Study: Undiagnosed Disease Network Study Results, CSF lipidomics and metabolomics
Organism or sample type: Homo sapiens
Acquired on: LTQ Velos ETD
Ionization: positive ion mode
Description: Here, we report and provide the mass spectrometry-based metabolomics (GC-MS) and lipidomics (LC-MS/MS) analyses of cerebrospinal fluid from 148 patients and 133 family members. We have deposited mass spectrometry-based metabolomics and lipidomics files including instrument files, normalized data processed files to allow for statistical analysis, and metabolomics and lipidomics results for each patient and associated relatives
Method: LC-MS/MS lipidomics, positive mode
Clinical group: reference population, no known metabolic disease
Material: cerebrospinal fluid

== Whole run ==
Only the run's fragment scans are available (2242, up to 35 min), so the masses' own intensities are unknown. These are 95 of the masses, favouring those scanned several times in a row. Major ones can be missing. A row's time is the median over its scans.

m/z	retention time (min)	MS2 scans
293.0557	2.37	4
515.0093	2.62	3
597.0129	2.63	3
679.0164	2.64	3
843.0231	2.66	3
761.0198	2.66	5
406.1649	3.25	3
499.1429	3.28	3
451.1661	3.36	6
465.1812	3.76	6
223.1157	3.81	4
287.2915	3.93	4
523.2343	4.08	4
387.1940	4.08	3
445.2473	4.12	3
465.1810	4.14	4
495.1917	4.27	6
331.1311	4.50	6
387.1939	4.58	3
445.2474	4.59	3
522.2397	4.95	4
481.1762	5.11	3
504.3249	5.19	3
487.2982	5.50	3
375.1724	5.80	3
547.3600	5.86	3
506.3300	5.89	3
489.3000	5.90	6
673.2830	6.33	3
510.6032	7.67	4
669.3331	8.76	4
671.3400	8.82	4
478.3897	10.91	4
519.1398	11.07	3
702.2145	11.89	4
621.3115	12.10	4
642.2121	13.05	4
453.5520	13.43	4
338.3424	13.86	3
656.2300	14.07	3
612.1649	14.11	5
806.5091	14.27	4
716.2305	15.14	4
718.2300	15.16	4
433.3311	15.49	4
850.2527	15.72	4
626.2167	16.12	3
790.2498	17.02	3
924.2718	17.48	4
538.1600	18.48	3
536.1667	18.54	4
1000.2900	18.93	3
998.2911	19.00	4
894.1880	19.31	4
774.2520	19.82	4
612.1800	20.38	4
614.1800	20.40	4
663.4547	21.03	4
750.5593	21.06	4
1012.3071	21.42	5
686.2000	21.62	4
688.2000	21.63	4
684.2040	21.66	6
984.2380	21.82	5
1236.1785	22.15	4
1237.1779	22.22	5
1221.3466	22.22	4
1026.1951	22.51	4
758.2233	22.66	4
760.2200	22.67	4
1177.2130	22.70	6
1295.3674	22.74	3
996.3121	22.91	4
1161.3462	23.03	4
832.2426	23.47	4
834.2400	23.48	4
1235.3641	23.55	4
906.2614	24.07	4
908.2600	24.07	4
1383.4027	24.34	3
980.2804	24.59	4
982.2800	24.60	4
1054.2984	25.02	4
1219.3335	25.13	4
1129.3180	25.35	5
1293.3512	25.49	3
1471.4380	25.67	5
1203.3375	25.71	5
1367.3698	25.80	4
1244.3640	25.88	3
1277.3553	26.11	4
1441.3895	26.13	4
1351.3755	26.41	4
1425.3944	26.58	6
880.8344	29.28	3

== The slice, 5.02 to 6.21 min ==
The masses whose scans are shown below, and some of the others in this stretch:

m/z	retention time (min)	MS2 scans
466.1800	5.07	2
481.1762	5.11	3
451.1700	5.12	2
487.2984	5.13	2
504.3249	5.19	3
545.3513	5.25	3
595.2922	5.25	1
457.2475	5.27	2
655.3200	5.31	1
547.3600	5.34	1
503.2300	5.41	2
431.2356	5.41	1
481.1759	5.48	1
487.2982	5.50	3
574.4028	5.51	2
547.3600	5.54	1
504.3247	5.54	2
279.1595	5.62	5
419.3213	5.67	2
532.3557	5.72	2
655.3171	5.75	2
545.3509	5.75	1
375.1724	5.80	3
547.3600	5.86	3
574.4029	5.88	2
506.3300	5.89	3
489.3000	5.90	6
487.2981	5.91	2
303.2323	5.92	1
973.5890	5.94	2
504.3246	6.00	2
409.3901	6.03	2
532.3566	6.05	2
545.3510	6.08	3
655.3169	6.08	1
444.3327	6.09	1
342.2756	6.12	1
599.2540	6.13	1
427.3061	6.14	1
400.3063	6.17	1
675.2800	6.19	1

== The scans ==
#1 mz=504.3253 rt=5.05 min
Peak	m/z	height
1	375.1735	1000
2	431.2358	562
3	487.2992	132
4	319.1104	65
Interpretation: Ion formula probably C29H47NO4P+. (p = 0.59).
Ranked candidates for C29H43O4P [M+NH4]+:
- CC(C)(C)c1cc2c(c(C(C)(C)C)c1)OP(=O)(O)Oc1c(cc(C(C)(C)C)cc1C(C)(C)C)C2 (0.47)
- other (0.53)
Assigned peaks:
- 487.2992 = C29H44O4P+ (NH3 lost)
- 431.2358 = C25H36O4P+ (C4H11N lost)
- 375.1735 = C21H28O4P+
- 319.1104 = C17H20O4P+

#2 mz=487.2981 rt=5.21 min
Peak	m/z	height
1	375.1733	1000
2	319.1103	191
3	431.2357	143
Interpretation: [M+H]+ of C29H43O4P; best candidate, uncertain: CC(C)(C)c1cc2c(c(C(C)(C)C)c1)OP(=O)(O)Oc1c(cc(C(C)(C)C)cc1C(C)(C)C)C2. (p = 0.54). Likely class: Organic phosphoric acids and derivatives.
Ranked candidates for C29H43O4P [M+H]+:
- CC(C)(C)c1cc2c(c(C(C)(C)C)c1)OP(=O)(O)Oc1c(cc(C(C)(C)C)cc1C(C)(C)C)C2 (0.54)
- CC(C)(C)c1ccc2c(C(C)(C)C)c1Cc1c(C(C)(C)C)ccc(c1C(C)(C)C)OP(=O)(O)O2 (0.04)
- COP1(=O)Oc2c(cc(C(C)(C)C)cc2C(C)(C)C)-c2cc(C(C)(C)C)cc(C(C)(C)C)c2O1 (0.04)
- CC(C)(C)c1cc2c(c(C(C)(C)C)c1)Cc1c(cc(C(C)(C)C)cc1C(C)(C)C)OP(=O)(O)O2 (0.04)
- other (0.34)
Assigned peaks:
- 431.2357 = C25H36O4P+ (C4H8 lost)
- 375.1733 = C21H28O4P+
- 319.1103 = C17H20O4P+

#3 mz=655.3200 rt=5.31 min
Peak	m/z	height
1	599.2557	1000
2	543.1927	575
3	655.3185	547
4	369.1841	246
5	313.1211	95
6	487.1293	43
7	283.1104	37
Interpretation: Neutral losses: C4H8 to 599.2557. Formula candidates: C40H48O6P+, score 0.10.

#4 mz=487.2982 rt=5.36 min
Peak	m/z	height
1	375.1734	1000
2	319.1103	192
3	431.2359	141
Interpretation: [M+H]+ of C29H43O4P; best candidate, uncertain: CC(C)(C)c1cc2c(c(C(C)(C)C)c1)OP(=O)(O)Oc1c(cc(C(C)(C)C)cc1C(C)(C)C)C2. (p = 0.54). Likely class: Organic phosphoric acids and derivatives.
Ranked candidates for C29H43O4P [M+H]+:
- CC(C)(C)c1cc2c(c(C(C)(C)C)c1)OP(=O)(O)Oc1c(cc(C(C)(C)C)cc1C(C)(C)C)C2 (0.54)
- CC(C)(C)c1ccc2c(C(C)(C)C)c1Cc1c(C(C)(C)C)ccc(c1C(C)(C)C)OP(=O)(O)O2 (0.04)
- COP1(=O)Oc2c(cc(C(C)(C)C)cc2C(C)(C)C)-c2cc(C(C)(C)C)cc(C(C)(C)C)c2O1 (0.04)
- CC(C)(C)c1cc2c(c(C(C)(C)C)c1)Cc1c(cc(C(C)(C)C)cc1C(C)(C)C)OP(=O)(O)O2 (0.04)
- other (0.34)
Assigned peaks:
- 431.2359 = C25H36O4P+ (C4H8 lost)
- 375.1734 = C21H28O4P+
- 319.1103 = C17H20O4P+

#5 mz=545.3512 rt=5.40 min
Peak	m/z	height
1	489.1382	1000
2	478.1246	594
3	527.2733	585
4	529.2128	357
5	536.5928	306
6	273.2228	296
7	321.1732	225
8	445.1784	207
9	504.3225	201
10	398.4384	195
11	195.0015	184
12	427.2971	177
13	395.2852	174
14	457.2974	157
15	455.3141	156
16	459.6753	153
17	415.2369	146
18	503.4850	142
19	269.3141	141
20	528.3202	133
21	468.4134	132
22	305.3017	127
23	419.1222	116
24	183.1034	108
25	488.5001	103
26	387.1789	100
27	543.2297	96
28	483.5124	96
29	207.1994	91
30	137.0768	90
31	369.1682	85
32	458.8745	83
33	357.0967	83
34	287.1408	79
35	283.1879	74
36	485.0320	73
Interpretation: Ion formula probably C31H50N2O4P+. This ion alone may not settle the call. Much of the strong signal is not assigned to this ion.

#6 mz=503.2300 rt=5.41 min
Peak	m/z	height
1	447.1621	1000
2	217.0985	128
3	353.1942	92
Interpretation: Ion formula probably C28H31N4O5+. This scan alone may not settle the call.

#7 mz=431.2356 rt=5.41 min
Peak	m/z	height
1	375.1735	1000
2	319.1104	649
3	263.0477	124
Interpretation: Neutral losses: C4H8 to 375.1735. Formula candidates: C25H36O4P+, score 0.75. The first would be C25H35O4P as [M+H]+. If C25H36O4P+: assigned product ions: 375.1735 C21H28O4P+, 319.1104 C17H20O4P+, 263.0477 C13H12O4P+.

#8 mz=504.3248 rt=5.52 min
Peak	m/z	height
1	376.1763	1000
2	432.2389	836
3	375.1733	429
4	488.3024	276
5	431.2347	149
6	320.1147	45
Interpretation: Comes out with scan 4, and the two masses fit one molecule, C29H43O4P, as [M+H]+ there and [M+NH4]+ here. That would make the ion C29H47NO4P+.

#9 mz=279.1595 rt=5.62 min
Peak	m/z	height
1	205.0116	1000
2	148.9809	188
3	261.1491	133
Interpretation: The ion is C16H23O4+. This scan alone may not settle the call. Much of the strong signal is not assigned to this ion.

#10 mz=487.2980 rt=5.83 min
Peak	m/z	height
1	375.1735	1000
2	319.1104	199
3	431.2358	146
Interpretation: [M+H]+ of C29H43O4P; best candidate, uncertain: CC(C)(C)c1cc2c(c(C(C)(C)C)c1)OP(=O)(O)Oc1c(cc(C(C)(C)C)cc1C(C)(C)C)C2. (p = 0.53). Likely class: Organic phosphoric acids and derivatives.
Ranked candidates for C29H43O4P [M+H]+:
- CC(C)(C)c1cc2c(c(C(C)(C)C)c1)OP(=O)(O)Oc1c(cc(C(C)(C)C)cc1C(C)(C)C)C2 (0.53)
- CC(C)(C)c1ccc2c(C(C)(C)C)c1Cc1c(C(C)(C)C)ccc(c1C(C)(C)C)OP(=O)(O)O2 (0.04)
- COP1(=O)Oc2c(cc(C(C)(C)C)cc2C(C)(C)C)-c2cc(C(C)(C)C)cc(C(C)(C)C)c2O1 (0.04)
- CC(C)(C)c1cc2c(c(C(C)(C)C)c1)Cc1c(cc(C(C)(C)C)cc1C(C)(C)C)OP(=O)(O)O2 (0.04)
- other (0.35)
Assigned peaks:
- 431.2358 = C25H36O4P+ (C4H8 lost)
- 375.1735 = C21H28O4P+
- 319.1104 = C17H20O4P+

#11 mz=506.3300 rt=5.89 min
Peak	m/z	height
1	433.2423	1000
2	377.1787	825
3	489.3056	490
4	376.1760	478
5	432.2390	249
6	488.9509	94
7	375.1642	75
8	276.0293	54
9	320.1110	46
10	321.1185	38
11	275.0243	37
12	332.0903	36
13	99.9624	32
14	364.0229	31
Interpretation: Ion formula probably C29H47NO4P+. What was isolated is the M+2 isotope of that ion.

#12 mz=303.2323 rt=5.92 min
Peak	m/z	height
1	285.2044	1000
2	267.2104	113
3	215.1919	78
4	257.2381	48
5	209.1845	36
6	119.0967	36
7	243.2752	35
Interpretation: Ion formula probably C20H31O2+. This scan alone may not settle the call. Much of the strong signal is not assigned to this ion.

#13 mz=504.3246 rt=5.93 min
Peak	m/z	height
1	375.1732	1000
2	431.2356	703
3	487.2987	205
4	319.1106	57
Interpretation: Ion formula probably C29H47NO4P+. (p = 0.59).
Ranked candidates for C29H43O4P [M+NH4]+:
- CC(C)(C)c1cc2c(c(C(C)(C)C)c1)OP(=O)(O)Oc1c(cc(C(C)(C)C)cc1C(C)(C)C)C2 (0.47)
- other (0.53)
Assigned peaks:
- 487.2987 = C29H44O4P+ (NH3 lost)
- 431.2356 = C25H36O4P+ (C4H11N lost)
- 375.1732 = C21H28O4P+
- 319.1106 = C17H20O4P+

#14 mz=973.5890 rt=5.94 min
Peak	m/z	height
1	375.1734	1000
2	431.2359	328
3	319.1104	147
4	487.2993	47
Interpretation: Comes out with scan 10, and together they fit one molecule, C29H43O4P, as [M+H]+ there and [2M+H]+ here. So this ion is probably C58H87O8P2+.
Assigned peaks:
- 319.1104 = C17H20O4P+

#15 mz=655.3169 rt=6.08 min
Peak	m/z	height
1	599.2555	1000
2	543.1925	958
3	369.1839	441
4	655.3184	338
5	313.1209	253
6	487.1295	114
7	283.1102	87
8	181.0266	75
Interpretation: Neutral losses: C4H8 to 599.2555. Formula candidates: C40H44N2NaO5+, score 0.24.

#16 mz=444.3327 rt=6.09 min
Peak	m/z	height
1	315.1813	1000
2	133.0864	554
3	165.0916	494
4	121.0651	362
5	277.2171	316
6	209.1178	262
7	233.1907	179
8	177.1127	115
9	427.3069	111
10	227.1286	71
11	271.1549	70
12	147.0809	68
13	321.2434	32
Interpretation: [M+NH4]+ of C24H42O6, probably CC(C)(C)CC(C)(C)c1ccc(OCCOCCOCCOCCOCCO)cc1. (p = 0.71).
Ranked candidates for C24H42O6 [M+NH4]+:
- CC(C)(C)CC(C)(C)c1ccc(OCCOCCOCCOCCOCCO)cc1 (0.71)
- CCCCCC(C)(C)c1ccc(OCCOCCOCCOCCOCCO)cc1 (0.04)
- other (0.25)
Assigned peaks:
- 427.3069 = C24H43O6+ (NH3 lost)
- 315.1813 = C16H27O6+
- 271.1549 = C14H23O5+
- 233.1907 = C16H25O+
- 227.1286 = C12H19O4+
- 209.1178 = C12H17O3+
- 165.0916 = C10H13O2+
- 147.0809 = C10H11O+
- 121.0651 = C8H9O+

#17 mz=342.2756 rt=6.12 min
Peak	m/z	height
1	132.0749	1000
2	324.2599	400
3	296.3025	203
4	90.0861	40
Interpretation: The ion is C18H36N3O3+. This scan alone may not settle the call. Much of the strong signal is not assigned to this ion.

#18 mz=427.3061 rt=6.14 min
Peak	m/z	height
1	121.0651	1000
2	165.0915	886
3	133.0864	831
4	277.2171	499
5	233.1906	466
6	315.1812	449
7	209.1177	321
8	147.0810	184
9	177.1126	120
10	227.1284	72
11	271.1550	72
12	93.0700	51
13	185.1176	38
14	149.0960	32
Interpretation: Comes out with scan 16, and the two masses fit one molecule, C24H42O6, as [M+NH4]+ there and [M+H]+ here. [M+H]+ of C24H42O6; best candidate, uncertain: CC(C)(C)CC(C)(C)c1ccc(OCCOCCOCCOCCOCCO)cc1. (p = 0.69). Likely class: Benzene and substituted derivatives.
Ranked candidates for C24H42O6 [M+H]+:
- CC(C)(C)CC(C)(C)c1ccc(OCCOCCOCCOCCOCCO)cc1 (0.69)
- CCCCCC(C)(C)c1ccc(OCCOCCOCCOCCOCCO)cc1 (0.04)
- other (0.27)
Assigned peaks:
- 315.1812 = C16H27O6+
- 277.2171 = C18H29O2+
- 271.1550 = C14H23O5+
- 233.1906 = C16H25O+
- 227.1284 = C12H19O4+
- 209.1177 = C12H17O3+
- 165.0915 = C10H13O2+
- 147.0810 = C10H11O+
- 121.0651 = C8H9O+
- 93.0700 = C7H9+

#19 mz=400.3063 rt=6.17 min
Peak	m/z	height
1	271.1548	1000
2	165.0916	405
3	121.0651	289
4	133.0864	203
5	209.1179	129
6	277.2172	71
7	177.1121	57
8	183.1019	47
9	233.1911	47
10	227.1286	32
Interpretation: The ion is C22H42NO5+. (p = 1.00).
Assigned peaks:
- 271.1548 = C14H23O5+
- 209.1179 = C12H17O3+
- 183.1019 = C10H15O3+
- 165.0916 = C10H13O2+
- 121.0651 = C8H9O+

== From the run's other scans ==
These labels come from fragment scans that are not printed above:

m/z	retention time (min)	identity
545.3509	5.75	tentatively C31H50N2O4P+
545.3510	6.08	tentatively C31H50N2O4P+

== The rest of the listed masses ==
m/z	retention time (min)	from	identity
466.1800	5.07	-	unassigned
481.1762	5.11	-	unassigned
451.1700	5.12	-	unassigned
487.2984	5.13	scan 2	tentatively CC(C)(C)c1cc2c(c(C(C)(C)C)c1)OP(=O)(O)Oc1c(cc(C(C)(C)C)cc1C(C)(C)C)C2, C29H43O4P [M+H]+, usually a lab contaminant
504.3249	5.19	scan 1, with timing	probably [M+NH4]+ of the molecule that gives 487.2984 (C29H43O4P), usually a lab contaminant
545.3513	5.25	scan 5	tentatively C31H50N2O4P+ (the spectrum may be mixed)
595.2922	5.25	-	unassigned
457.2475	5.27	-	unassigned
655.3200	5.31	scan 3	unassigned
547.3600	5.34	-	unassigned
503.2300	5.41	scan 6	tentatively C28H31N4O5+
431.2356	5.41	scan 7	unassigned
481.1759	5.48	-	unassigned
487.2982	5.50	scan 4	tentatively CC(C)(C)c1cc2c(c(C(C)(C)C)c1)OP(=O)(O)Oc1c(cc(C(C)(C)C)cc1C(C)(C)C)C2, C29H43O4P [M+H]+, usually a lab contaminant
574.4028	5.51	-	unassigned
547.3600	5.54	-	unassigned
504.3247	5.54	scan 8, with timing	probably [M+NH4]+ of the molecule that gives 487.2982 (C29H43O4P), usually a lab contaminant
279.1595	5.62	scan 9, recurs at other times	probably C16H23O4+ (the spectrum may be mixed) (perhaps background, or a peak's tail)
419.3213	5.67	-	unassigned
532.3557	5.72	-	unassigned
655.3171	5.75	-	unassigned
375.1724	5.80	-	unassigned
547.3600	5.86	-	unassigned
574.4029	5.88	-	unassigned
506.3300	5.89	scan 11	perhaps an isotope peak of C29H47NO4P+
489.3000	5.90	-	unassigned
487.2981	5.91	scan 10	tentatively CC(C)(C)c1cc2c(c(C(C)(C)C)c1)OP(=O)(O)Oc1c(cc(C(C)(C)C)cc1C(C)(C)C)C2, C29H43O4P [M+H]+, usually a lab contaminant
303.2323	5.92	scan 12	tentatively C20H31O2+ (the spectrum may be mixed)
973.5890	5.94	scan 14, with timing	probably [2M+H]+ of the molecule that gives 487.2981 (C29H43O4P), usually a lab contaminant
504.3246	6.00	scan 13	tentatively C29H47NO4P+
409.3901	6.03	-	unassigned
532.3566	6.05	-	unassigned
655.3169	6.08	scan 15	unassigned
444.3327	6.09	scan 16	likely CC(C)(C)CC(C)(C)c1ccc(OCCOCCOCCOCCOCCO)cc1, C24H42O6 [M+NH4]+, usually a lab contaminant
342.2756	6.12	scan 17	probably C18H36N3O3+ (the spectrum may be mixed)
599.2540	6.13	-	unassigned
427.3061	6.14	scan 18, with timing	probably [M+H]+ of the molecule that gives 444.3327 (likely CC(C)(C)CC(C)(C)c1ccc(OCCOCCOCCOCCOCCO)cc1), usually a lab contaminant
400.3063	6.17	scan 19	C22H42NO5+
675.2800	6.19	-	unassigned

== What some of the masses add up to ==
- At 5.13 min, 2 masses probably come from one molecule, tentatively CC(C)(C)c1cc2c(c(C(C)(C)C)c1)OP(=O)(O)Oc1c(cc(C(C)(C)C)cc1C(C)(C)C)C2 (C29H43O4P), usually a lab contaminant: 487.2984 [M+H]+ and 504.3249 [M+NH4]+.
- At 5.50 min, 2 masses probably come from one molecule, tentatively CC(C)(C)c1cc2c(c(C(C)(C)C)c1)OP(=O)(O)Oc1c(cc(C(C)(C)C)cc1C(C)(C)C)C2 (C29H43O4P), usually a lab contaminant: 487.2982 [M+H]+ and 504.3247 [M+NH4]+.
- At 5.91 min, 2 masses probably come from one molecule, tentatively CC(C)(C)c1cc2c(c(C(C)(C)C)c1)OP(=O)(O)Oc1c(cc(C(C)(C)C)cc1C(C)(C)C)C2 (C29H43O4P), usually a lab contaminant: 487.2981 [M+H]+ and 973.5890 [2M+H]+.
- At 6.09 min, 2 masses probably come from one molecule, likely CC(C)(C)CC(C)(C)c1ccc(OCCOCCOCCOCCOCCO)cc1 (C24H42O6), usually a lab contaminant: 444.3327 [M+NH4]+ and 427.3061 [M+H]+.